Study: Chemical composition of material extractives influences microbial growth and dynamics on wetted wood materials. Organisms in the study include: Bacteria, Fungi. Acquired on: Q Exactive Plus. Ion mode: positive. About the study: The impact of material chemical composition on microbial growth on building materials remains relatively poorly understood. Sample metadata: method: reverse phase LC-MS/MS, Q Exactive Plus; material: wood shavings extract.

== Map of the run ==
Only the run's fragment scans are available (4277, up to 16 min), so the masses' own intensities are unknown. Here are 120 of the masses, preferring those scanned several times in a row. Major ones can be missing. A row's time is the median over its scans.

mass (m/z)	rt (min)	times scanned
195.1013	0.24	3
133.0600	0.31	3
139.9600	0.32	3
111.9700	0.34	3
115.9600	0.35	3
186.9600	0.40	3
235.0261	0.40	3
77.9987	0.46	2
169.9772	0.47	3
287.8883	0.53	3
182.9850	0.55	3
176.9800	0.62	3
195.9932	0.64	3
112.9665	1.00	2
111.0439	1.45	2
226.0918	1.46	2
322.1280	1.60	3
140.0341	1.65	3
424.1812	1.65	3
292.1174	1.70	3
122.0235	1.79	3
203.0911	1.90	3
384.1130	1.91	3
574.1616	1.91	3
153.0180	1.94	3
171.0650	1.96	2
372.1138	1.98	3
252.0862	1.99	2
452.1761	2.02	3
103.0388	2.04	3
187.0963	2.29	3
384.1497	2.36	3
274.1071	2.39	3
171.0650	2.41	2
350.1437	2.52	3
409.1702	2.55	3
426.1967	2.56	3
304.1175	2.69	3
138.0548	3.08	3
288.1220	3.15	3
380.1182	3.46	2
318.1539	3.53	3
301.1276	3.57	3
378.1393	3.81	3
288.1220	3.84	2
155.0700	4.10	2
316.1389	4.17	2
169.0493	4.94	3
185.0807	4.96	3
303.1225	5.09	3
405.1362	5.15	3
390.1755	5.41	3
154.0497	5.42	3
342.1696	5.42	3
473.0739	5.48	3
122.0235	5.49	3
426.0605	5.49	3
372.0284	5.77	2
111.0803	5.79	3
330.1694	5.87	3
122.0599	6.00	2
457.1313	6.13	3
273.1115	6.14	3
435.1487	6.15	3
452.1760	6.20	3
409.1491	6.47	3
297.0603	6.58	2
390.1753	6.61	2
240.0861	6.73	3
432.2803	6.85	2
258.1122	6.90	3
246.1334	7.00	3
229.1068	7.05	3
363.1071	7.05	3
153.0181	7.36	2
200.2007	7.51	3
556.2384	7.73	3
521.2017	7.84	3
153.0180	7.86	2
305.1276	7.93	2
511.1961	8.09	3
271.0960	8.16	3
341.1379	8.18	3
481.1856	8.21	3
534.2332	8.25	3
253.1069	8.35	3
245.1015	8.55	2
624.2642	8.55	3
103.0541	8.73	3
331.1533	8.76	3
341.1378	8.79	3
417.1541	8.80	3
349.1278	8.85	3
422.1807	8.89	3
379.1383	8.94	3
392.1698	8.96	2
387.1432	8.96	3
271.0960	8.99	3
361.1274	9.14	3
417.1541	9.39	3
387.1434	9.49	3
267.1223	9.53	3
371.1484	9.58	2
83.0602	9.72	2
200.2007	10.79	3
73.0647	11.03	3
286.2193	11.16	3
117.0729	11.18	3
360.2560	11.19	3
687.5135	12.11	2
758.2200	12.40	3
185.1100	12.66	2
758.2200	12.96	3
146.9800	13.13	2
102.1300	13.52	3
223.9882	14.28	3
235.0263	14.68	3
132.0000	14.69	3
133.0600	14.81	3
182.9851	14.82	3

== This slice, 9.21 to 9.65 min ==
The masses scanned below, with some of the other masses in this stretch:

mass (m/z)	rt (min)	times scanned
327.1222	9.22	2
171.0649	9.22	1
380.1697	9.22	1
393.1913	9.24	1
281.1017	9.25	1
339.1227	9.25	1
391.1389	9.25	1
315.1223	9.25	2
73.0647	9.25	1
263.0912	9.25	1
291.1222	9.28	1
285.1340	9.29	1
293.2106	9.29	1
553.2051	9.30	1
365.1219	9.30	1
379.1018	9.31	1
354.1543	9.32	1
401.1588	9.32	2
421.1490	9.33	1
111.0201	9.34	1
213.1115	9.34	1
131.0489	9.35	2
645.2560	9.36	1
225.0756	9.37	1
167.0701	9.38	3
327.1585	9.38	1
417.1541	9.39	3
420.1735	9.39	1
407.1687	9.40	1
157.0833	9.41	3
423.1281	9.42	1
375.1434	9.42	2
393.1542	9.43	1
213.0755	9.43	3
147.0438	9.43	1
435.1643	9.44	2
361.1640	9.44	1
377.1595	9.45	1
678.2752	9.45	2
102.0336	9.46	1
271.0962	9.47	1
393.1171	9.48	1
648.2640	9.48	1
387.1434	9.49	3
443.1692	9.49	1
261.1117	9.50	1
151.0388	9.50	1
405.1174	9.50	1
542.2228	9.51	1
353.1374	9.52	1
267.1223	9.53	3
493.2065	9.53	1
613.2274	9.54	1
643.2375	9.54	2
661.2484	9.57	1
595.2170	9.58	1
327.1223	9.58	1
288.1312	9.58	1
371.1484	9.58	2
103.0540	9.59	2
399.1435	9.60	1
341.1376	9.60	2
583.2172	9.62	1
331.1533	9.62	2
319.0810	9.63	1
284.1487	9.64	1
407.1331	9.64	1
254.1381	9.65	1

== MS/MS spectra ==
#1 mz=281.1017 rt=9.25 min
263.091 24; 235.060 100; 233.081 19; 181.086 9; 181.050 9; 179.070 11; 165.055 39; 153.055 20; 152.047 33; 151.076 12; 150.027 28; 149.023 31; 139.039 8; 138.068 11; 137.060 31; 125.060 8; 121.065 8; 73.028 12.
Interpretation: C14H17O6+; most likely C14H16O6 as [M+H]+. No structure assigned.
Peak formulas, by exact mass:
  263.091: C14H15O5+ (H2O lost)
  235.060: C12H11O5+ (C2H6O lost)
  233.081: C13H13O4+ (CH4O2 lost)
  181.086: C10H13O3+
  181.050: C9H9O4+
  179.070: C10H11O3+
  165.055: C9H9O3+
  153.055: C8H9O3+
  152.047: C8H8O3+•
  151.076: C9H11O2+
  149.023: C8H5O3+
  139.039: C7H7O3+
  138.068: C8H10O2+•
  137.060: C8H9O2+
  125.060: C7H9O2+
  121.065: C8H9O+
  73.028: C3H5O2+

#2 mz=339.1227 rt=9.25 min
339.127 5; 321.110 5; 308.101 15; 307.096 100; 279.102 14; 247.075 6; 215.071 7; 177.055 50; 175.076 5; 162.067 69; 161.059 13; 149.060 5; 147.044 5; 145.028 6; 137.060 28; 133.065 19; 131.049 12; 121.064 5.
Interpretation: Ion formula C20H19O5+; adduct and structure open.
Peak formulas, by exact mass:
  307.096: C19H15O4+ (CH4O lost)
  279.102: C18H15O3+ (C2H4O2 lost)
  247.075: C17H11O2+ (C3H8O3 lost)
  177.055: C10H9O3+
  175.076: C11H11O2+
  162.067: C10H10O2+•
  161.059: C10H9O2+
  149.060: C9H9O2+
  147.044: C9H7O2+
  145.028: C9H5O2+
  137.060: C8H9O2+
  133.065: C9H9O+
  131.049: C9H7O+
  121.064: C8H9O+

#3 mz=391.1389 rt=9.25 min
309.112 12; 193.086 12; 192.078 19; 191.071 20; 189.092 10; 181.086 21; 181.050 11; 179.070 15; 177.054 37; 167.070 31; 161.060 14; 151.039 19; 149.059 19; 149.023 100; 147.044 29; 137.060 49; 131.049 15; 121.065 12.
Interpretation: C20H23O8+; most likely C20H22O8 as [M+H]+. No structure assigned.
Peak formulas, by exact mass:
  309.112: C19H17O4+
  193.086: C11H13O3+
  192.078: C11H12O3+•
  191.071: C11H11O3+
  189.092: C12H13O2+
  181.086: C10H13O3+
  181.050: C9H9O4+
  179.070: C10H11O3+
  177.054: C10H9O3+
  167.070: C9H11O3+
  161.060: C10H9O2+
  151.039: C8H7O3+
  149.059: C9H9O2+
  149.023: C8H5O3+
  147.044: C9H7O2+
  137.060: C8H9O2+
  131.049: C9H7O+
  121.065: C8H9O+

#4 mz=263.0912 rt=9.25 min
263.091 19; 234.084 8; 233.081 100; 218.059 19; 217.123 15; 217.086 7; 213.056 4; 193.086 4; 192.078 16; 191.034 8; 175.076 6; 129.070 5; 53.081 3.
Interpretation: Ion formula C14H15O5+; adduct and structure open.
Peak formulas, by exact mass:
  263.091: C14H15O5+ (precursor)
  233.081: C13H13O4+ (CH2O lost)
  217.086: C13H13O3+ (CH2O2 lost)
  193.086: C11H13O3+ (C3H2O2 lost)
  192.078: C11H12O3+•
  191.034: C10H7O4+ (C4H8O lost)
  175.076: C11H11O2+ (C3H4O3 lost)
  129.070: C10H9+

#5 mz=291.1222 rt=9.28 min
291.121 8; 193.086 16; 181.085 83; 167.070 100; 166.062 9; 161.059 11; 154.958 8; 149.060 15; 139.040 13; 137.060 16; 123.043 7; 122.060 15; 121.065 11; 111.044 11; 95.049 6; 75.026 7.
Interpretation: C16H19O5+; most likely C16H18O5 as [M+H]+. No structure assigned.
Structure candidates for C16H18O5 [M+H]+, most likely first:
  4-[2-(3-hydroxy-4,5-dimethoxyphenyl)ethyl]benzene-1,2-diol, COc1cc(CCc2ccc(O)c(O)c2)cc(O)c1OC 10%
  4-[2-(4-hydroxy-3,5-dimethoxyphenyl)ethyl]benzene-1,2-diol, COc1cc(CCc2ccc(O)c(O)c2)cc(OC)c1O 4%
  5-[2-(3-hydroxy-4,5-dimethoxyphenyl)ethyl]benzene-1,3-diol, COc1cc(CCc2cc(O)cc(O)c2)cc(O)c1OC 3%
  not listed 83%
Peak formulas, by exact mass:
  291.121: C16H19O5+ (precursor)
  193.086: C11H13O3+ (C5H6O2 lost)
  181.085: C10H13O3+
  167.070: C9H11O3+
  161.059: C10H9O2+
  149.060: C9H9O2+
  139.040: C7H7O3+
  137.060: C8H9O2+
  123.043: C7H7O2+
  121.065: C8H9O+
  111.044: C6H7O2+
  95.049: C6H7O+

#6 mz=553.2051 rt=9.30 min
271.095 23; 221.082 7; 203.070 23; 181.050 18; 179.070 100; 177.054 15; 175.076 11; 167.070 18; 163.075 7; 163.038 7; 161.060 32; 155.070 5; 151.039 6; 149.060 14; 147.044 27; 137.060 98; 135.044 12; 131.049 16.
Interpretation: Ion formula C30H33O10+; adduct and structure open.
Peak formulas, by exact mass:
  203.070: C12H11O3+
  181.050: C9H9O4+
  179.070: C10H11O3+
  177.054: C10H9O3+
  175.076: C11H11O2+
  167.070: C9H11O3+
  163.075: C10H11O2+
  163.038: C9H7O3+
  161.060: C10H9O2+
  155.070: C8H11O3+
  151.039: C8H7O3+
  149.060: C9H9O2+
  147.044: C9H7O2+
  137.060: C8H9O2+
  135.044: C8H7O2+
  131.049: C9H7O+

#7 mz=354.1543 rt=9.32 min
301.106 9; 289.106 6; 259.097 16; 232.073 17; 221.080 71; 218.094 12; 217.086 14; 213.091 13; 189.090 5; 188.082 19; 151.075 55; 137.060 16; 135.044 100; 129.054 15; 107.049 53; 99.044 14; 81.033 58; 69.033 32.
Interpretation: Ion formula C17H24NO7+; adduct and structure open.
Peak formulas, by exact mass:
  301.106: C17H17O5+ (2 H2O + NH3 lost)
  289.106: C16H17O5+
  259.097: C15H15O4+
  232.073: C13H12O4+•
  221.080: C12H13O4+
  218.094: C13H14O3+•
  217.086: C13H13O3+
  213.091: C14H13O2+
  189.090: C12H13O2+
  188.082: C12H12O2+•
  151.075: C9H11O2+
  137.060: C8H9O2+
  135.044: C8H7O2+
  129.054: C6H9O3+
  107.049: C7H7O+
  99.044: C5H7O2+
  81.033: C5H5O+
  69.033: C4H5O+

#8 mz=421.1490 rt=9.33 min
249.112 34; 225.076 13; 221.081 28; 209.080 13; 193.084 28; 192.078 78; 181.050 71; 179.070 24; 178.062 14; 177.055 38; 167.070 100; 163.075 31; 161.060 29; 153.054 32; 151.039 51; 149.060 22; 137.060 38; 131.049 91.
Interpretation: C21H25O9+; most likely C21H24O9 as [M+H]+. No structure assigned.
Structure candidates for C21H24O9 [M+H]+, most likely first:
  COc1cc(C2OCC3(O)C(c4cc(OC)c(O)c(OC)c4)OCC23O)ccc1O 19%
  not listed 81%
Peak formulas, by exact mass:
  249.112: C14H17O4+
  225.076: C11H13O5+
  221.081: C12H13O4+
  209.080: C11H13O4+
  192.078: C11H12O3+•
  181.050: C9H9O4+
  179.070: C10H11O3+
  178.062: C10H10O3+•
  177.055: C10H9O3+
  167.070: C9H11O3+
  163.075: C10H11O2+
  161.060: C10H9O2+
  153.054: C8H9O3+
  151.039: C8H7O3+
  149.060: C9H9O2+
  137.060: C8H9O2+
  131.049: C9H7O+

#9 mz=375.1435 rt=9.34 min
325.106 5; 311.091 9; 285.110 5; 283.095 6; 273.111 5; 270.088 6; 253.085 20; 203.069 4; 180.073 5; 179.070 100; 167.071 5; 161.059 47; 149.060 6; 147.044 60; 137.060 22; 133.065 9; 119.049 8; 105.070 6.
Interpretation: Best ion formula, uncertain: C20H23O7+.
Peak formulas, by exact mass:
  325.106: C19H17O5+
  311.091: C18H15O5+
  273.111: C16H17O4+
  253.085: C16H13O3+
  203.069: C12H11O3+
  179.070: C10H11O3+
  167.071: C9H11O3+
  161.059: C10H9O2+
  149.060: C9H9O2+
  147.044: C9H7O2+
  137.060: C8H9O2+
  133.065: C9H9O+
  119.049: C8H7O+
  105.070: C8H9+

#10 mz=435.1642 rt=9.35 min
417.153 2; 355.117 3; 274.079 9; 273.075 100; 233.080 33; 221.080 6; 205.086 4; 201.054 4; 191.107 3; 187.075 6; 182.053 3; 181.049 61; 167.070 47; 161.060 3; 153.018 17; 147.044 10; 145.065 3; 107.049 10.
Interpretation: C22H27O9+; most likely C22H26O9 as [M+H]+. No structure assigned.
Structure candidates for C22H26O9 [M+H]+, most likely first:
  Ciwujiatone, COc1cc(C(=O)C2COC(c3cc(OC)c(O)c(OC)c3)C2CO)cc(OC)c1O 43%
  not listed 57%
Peak formulas, by exact mass:
  273.075: C15H13O5+
  233.080: C13H13O4+
  221.080: C12H13O4+
  201.054: C12H9O3+
  187.075: C12H11O2+
  181.049: C9H9O4+
  167.070: C9H11O3+
  153.018: C7H5O4+
  147.044: C9H7O2+
  107.049: C7H7O+

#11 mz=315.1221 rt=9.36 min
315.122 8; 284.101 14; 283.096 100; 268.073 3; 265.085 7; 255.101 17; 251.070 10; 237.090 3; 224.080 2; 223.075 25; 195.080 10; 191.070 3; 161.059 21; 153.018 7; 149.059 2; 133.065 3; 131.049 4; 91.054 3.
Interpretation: C18H19O5+; most likely C18H18O5 as [M+H]+. No structure assigned.
Peak formulas, by exact mass:
  315.122: C18H19O5+ (precursor)
  283.096: C17H15O4+ (CH4O lost)
  265.085: C17H13O3+
  255.101: C16H15O3+ (C2H4O2 lost)
  251.070: C16H11O3+
  223.075: C15H11O2+ (C3H8O3 lost)
  195.080: C14H11O+
  161.059: C10H9O2+
  153.018: C7H5O4+

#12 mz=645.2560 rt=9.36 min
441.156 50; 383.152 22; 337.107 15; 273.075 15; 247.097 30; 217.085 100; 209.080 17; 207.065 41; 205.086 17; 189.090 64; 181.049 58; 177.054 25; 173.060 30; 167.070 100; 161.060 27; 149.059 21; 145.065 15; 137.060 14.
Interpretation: C33H41O13+; most likely C33H40O13 as [M+H]+. No structure assigned.
Peak formulas, by exact mass:
  337.107: C20H17O5+
  273.075: C15H13O5+
  247.097: C14H15O4+
  217.085: C13H13O3+
  209.080: C11H13O4+
  207.065: C11H11O4+
  205.086: C12H13O3+
  189.090: C12H13O2+
  181.049: C9H9O4+
  177.054: C10H9O3+
  173.060: C11H9O2+
  167.070: C9H11O3+
  161.060: C10H9O2+
  149.059: C9H9O2+
  145.065: C10H9O+
  137.060: C8H9O2+

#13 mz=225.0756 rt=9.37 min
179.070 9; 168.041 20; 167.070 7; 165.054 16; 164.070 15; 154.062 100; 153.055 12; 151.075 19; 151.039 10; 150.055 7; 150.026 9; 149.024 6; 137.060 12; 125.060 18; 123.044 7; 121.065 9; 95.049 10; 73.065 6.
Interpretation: Ion formula C11H13O5+; adduct and structure open.
Peak formulas, by exact mass:
  179.070: C10H11O3+ (CH2O2 lost)
  168.041: C8H8O4+•
  167.070: C9H11O3+ (C2H2O2 lost)
  165.054: C9H9O3+ (C2H4O2 lost)
  154.062: C8H10O3+•
  153.055: C8H9O3+ (C3H4O2 lost)
  151.075: C9H11O2+ (C2H2O3 lost)
  151.039: C8H7O3+ (C3H6O2 lost)
  149.024: C8H5O3+ (C3H8O2 lost)
  137.060: C8H9O2+ (C3H4O3 lost)
  125.060: C7H9O2+
  123.044: C7H7O2+
  121.065: C8H9O+
  95.049: C6H7O+
  73.065: C4H9O+

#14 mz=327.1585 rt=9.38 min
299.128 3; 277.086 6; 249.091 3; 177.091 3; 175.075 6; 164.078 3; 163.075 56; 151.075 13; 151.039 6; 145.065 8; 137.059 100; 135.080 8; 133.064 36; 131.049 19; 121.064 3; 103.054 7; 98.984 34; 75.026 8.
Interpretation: Ion formula C20H23O4+; adduct and structure open.
Peak formulas, by exact mass:
  175.075: C11H11O2+
  163.075: C10H11O2+
  151.075: C9H11O2+
  151.039: C8H7O3+
  145.065: C10H9O+
  137.059: C8H9O2+
  135.080: C9H11O+
  133.064: C9H9O+
  131.049: C9H7O+
  103.054: C8H7+

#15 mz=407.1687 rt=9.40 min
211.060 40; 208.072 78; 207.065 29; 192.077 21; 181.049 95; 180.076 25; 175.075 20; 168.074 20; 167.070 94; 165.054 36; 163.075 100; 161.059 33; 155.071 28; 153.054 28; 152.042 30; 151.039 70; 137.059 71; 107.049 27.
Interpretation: C21H27O8+; most likely C21H26O8 as [M+H]+. No structure assigned.
Peak formulas, by exact mass:
  211.060: C10H11O5+
  208.072: C11H12O4+•
  207.065: C11H11O4+
  181.049: C9H9O4+
  175.075: C11H11O2+
  167.070: C9H11O3+
  165.054: C9H9O3+
  163.075: C10H11O2+
  161.059: C10H9O2+
  155.071: C8H11O3+
  153.054: C8H9O3+
  151.039: C8H7O3+
  137.059: C8H9O2+
  107.049: C7H7O+

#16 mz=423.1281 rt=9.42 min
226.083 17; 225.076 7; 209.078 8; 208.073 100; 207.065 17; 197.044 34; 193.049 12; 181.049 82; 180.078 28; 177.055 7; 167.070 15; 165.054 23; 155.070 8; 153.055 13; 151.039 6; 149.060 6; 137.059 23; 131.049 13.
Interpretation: C20H23O10+; most likely C20H22O10 as [M+H]+. No structure assigned.
Structure candidates for C20H22O10 [M+H]+, most likely first:
  COc1cc(C(=O)C(CO)Oc2c(OC)cc(C(=O)O)cc2OC)cc(OC)c1O 47%
  not listed 53%
Peak formulas, by exact mass:
  226.083: C11H14O5+•
  225.076: C11H13O5+
  208.073: C11H12O4+•
  207.065: C11H11O4+
  197.044: C9H9O5+
  193.049: C10H9O4+
  181.049: C9H9O4+
  180.078: C10H12O3+•
  177.055: C10H9O3+
  167.070: C9H11O3+
  165.054: C9H9O3+
  155.070: C8H11O3+
  153.055: C8H9O3+
  151.039: C8H7O3+
  149.060: C9H9O2+
  137.059: C8H9O2+
  131.049: C9H7O+

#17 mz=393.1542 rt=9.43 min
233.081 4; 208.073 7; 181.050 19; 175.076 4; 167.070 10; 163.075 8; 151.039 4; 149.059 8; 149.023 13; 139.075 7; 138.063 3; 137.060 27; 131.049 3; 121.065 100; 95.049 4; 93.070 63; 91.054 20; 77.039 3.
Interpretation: C20H25O8+; most likely C20H24O8 as [M+H]+. No structure assigned.
Peak formulas, by exact mass:
  233.081: C13H13O4+
  181.050: C9H9O4+
  167.070: C9H11O3+
  163.075: C10H11O2+
  151.039: C8H7O3+
  149.059: C9H9O2+
  149.023: C8H5O3+
  139.075: C8H11O2+
  137.060: C8H9O2+
  121.065: C8H9O+
  95.049: C6H7O+
  93.070: C7H9+
  91.054: C7H7+

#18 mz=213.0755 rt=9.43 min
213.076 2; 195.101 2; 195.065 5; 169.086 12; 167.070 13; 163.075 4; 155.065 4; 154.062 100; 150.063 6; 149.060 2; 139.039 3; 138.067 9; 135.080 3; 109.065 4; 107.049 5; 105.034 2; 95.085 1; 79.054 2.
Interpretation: [M+H]+ of C10H12O5. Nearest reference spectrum 3,4,5-Trimethoxybenzoic acid, COc1cc(C(=O)O)cc(OC)c1OC; the fit is partial, so an isomer is as likely.
Peak formulas, by exact mass:
  213.076: C10H13O5+ (precursor)
  195.065: C10H11O4+ (H2O lost)
  169.086: C9H13O3+ (CO2 lost)
  154.062: C8H10O3+•
  139.039: C7H7O3+ (C3H6O2 lost)
  109.065: C7H9O+

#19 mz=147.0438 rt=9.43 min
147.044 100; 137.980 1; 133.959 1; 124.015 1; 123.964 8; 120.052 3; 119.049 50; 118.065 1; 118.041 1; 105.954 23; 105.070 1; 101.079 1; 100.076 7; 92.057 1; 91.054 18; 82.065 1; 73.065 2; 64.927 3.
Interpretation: Ion formula C9H7O2+; adduct and structure open. May be an in-source fragment.
Peak formulas, by exact mass:
  147.044: C9H7O2+ (precursor)
  119.049: C8H7O+ (CO lost)
  91.054: C7H7+ (C2O2 lost)

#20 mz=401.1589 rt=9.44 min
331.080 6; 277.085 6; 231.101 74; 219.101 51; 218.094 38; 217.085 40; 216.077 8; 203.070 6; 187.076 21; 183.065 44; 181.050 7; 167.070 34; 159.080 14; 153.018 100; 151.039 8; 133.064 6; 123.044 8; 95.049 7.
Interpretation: Ion formula C22H25O7+; adduct and structure open.
Structure candidates for C22H26O8 [M+H-H2O]+, most likely first:
  COc1cc2c(c(OC)c1O)C1c3c(cc(OC)c(O)c3OC)OCC(C2)C1CO 7%
  syringaresinol, COc1cc(C2OCC3C(c4cc(OC)c(O)c(OC)c4)OCC23)cc(OC)c1O 5%
  not listed 88%
Peak formulas, by exact mass:
  331.080: C17H15O7+ (C5H10 lost)
  231.101: C14H15O3+
  219.101: C13H15O3+
  218.094: C13H14O3+•
  217.085: C13H13O3+
  203.070: C12H11O3+
  187.076: C12H11O2+
  183.065: C9H11O4+
  181.050: C9H9O4+
  167.070: C9H11O3+
  159.080: C11H11O+
  153.018: C7H5O4+
  151.039: C8H7O3+
  133.064: C9H9O+
  123.044: C7H7O2+
  95.049: C6H7O+

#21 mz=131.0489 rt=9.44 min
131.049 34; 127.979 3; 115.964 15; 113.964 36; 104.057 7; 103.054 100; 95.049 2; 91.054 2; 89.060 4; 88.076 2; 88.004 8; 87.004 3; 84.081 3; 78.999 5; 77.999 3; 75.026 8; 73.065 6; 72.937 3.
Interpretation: Ion formula C9H7O+; adduct and structure open.
Peak formulas, by exact mass:
  131.049: C9H7O+ (precursor)
  103.054: C8H7+ (CO lost)

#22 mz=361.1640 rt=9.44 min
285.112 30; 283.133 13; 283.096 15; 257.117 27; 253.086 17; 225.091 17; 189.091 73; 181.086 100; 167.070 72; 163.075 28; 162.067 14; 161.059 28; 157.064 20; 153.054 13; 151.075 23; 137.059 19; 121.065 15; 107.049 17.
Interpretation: Ion formula C20H25O6+; adduct and structure open.
Peak formulas, by exact mass:
  285.112: C17H17O4+ (C3H8O2 lost)
  283.133: C18H19O3+ (C2H6O3 lost)
  283.096: C17H15O4+
  257.117: C16H17O3+
  225.091: C15H13O2+
  189.091: C12H13O2+
  181.086: C10H13O3+
  167.070: C9H11O3+
  163.075: C10H11O2+
  162.067: C10H10O2+•
  161.059: C10H9O2+
  157.064: C11H9O+
  153.054: C8H9O3+
  151.075: C9H11O2+
  137.059: C8H9O2+
  121.065: C8H9O+
  107.049: C7H7O+

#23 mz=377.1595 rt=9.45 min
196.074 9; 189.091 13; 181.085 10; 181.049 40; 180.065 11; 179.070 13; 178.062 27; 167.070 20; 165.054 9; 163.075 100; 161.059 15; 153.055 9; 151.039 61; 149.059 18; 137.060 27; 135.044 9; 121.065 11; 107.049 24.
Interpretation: Ion formula C20H25O7+; adduct and structure open.
Peak formulas, by exact mass:
  189.091: C12H13O2+
  181.085: C10H13O3+
  181.049: C9H9O4+
  179.070: C10H11O3+
  178.062: C10H10O3+•
  167.070: C9H11O3+
  165.054: C9H9O3+
  163.075: C10H11O2+
  161.059: C10H9O2+
  153.055: C8H9O3+
  151.039: C8H7O3+
  149.059: C9H9O2+
  137.060: C8H9O2+
  135.044: C8H7O2+
  121.065: C8H9O+
  107.049: C7H7O+

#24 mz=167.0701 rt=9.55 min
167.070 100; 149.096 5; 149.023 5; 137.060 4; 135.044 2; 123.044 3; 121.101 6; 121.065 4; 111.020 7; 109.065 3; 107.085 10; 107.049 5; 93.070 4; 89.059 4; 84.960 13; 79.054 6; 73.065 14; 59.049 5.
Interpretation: C9H11O3+; most likely C9H10O3 as [M+H]+. No structure assigned.

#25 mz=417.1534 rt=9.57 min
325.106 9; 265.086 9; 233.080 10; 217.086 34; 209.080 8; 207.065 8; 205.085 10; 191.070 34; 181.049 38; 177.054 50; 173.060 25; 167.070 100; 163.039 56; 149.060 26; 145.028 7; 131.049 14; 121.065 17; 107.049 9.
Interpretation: Ion formula C22H25O8+; adduct and structure open. Class: Furanoid lignans.
Peak formulas, by exact mass:
  325.106: C19H17O5+ (C3H8O3 lost)
  265.086: C17H13O3+
  233.080: C13H13O4+
  217.086: C13H13O3+
  209.080: C11H13O4+
  207.065: C11H11O4+
  205.085: C12H13O3+
  191.070: C11H11O3+
  181.049: C9H9O4+
  177.054: C10H9O3+
  173.060: C11H9O2+
  167.070: C9H11O3+
  163.039: C9H7O3+
  149.060: C9H9O2+
  145.028: C9H5O2+
  131.049: C9H7O+
  121.065: C8H9O+
  107.049: C7H7O+

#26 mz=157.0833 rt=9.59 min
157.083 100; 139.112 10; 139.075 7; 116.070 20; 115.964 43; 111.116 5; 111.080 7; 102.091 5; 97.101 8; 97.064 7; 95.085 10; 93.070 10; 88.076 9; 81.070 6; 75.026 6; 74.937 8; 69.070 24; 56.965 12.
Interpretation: Best ion formula, uncertain: C6H14NaO3+. This ion alone may not settle the call.

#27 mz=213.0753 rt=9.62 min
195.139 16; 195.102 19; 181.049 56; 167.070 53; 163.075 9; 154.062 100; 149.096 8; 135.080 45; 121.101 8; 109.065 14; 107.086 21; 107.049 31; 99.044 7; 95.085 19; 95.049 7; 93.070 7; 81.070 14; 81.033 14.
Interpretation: C10H13O5+; most likely C10H12O5 as [M+H]+. No structure assigned.
Peak formulas, by exact mass:
  181.049: C9H9O4+ (CH4O lost)
  167.070: C9H11O3+ (CH2O2 lost)
  154.062: C8H10O3+•
  135.080: C9H11O+ (CH2O4 lost)
  109.065: C7H9O+
  107.086: C8H11+
  107.049: C7H7O+
  99.044: C5H7O2+
  95.085: C7H11+
  95.049: C6H7O+
  93.070: C7H9+
  81.070: C6H9+
  81.033: C5H5O+

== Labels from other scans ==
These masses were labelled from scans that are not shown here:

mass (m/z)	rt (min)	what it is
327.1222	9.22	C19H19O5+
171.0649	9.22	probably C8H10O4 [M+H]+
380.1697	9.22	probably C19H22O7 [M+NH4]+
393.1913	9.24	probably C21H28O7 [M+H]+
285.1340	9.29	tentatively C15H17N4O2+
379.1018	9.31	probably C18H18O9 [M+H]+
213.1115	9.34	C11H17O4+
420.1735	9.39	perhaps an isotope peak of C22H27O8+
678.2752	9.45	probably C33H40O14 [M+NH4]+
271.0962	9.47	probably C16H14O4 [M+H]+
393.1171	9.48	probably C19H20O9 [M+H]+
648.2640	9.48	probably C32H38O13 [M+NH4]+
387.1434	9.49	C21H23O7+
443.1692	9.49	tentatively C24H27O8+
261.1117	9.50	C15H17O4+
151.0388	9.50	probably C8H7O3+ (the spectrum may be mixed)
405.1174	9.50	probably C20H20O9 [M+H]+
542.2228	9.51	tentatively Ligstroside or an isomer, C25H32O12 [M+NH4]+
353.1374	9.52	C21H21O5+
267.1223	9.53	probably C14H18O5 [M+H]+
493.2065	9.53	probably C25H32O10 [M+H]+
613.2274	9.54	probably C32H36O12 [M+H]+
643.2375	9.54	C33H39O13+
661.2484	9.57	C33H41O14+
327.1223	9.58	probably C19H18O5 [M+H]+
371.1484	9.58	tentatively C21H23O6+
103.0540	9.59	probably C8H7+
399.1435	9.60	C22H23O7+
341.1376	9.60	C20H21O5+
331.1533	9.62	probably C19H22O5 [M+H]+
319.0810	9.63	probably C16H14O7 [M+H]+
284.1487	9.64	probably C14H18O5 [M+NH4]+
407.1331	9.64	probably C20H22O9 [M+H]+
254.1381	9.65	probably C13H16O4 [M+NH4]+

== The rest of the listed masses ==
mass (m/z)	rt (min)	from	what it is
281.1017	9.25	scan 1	probably C14H16O6 [M+H]+
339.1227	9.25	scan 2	C20H19O5+
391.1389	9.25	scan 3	probably C20H22O8 [M+H]+
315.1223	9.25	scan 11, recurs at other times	probably C18H18O5 [M+H]+ (perhaps background, or a peak's tail)
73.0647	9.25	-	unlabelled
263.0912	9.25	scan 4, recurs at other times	C14H15O5+ (perhaps background, or a peak's tail)
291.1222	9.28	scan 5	probably C16H18O5 [M+H]+
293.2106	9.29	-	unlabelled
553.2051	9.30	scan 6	C30H33O10+
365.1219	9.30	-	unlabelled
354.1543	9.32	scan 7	C17H24NO7+
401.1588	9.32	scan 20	C22H25O7+
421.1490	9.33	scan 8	probably C21H24O9 [M+H]+
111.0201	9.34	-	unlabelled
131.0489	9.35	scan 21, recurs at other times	C9H7O+ (perhaps background, or a peak's tail)
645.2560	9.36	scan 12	probably C33H40O13 [M+H]+
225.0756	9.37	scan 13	C11H13O5+
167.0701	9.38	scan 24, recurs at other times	probably C9H10O3 [M+H]+ (perhaps background, or a peak's tail)
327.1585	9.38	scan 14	C20H23O4+
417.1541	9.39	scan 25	C22H25O8+
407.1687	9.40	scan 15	probably C21H26O8 [M+H]+
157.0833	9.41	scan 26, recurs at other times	tentatively C6H14NaO3+ (perhaps background, or a peak's tail)
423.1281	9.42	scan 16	probably C20H22O10 [M+H]+
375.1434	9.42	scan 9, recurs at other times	tentatively C20H23O7+ (perhaps background, or a peak's tail)
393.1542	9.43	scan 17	probably C20H24O8 [M+H]+
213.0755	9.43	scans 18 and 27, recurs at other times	tentatively 3,4,5-Trimethoxybenzoic acid or an isomer, C10H12O5 [M+H]+ (perhaps background, or a peak's tail)
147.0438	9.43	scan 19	C9H7O2+
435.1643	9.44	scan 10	probably C22H26O9 [M+H]+
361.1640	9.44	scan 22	C20H25O6+
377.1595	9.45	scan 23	C20H25O7+
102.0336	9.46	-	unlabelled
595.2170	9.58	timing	probably [M+H-H2O]+ of the molecule that gives 613.2274 (C32H36O12)
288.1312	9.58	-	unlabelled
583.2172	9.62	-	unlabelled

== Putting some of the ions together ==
- At 9.54 min, 2 masses probably come from one molecule, C32H36O12: 613.2274 [M+H]+ and 595.2170 [M+H-H2O]+.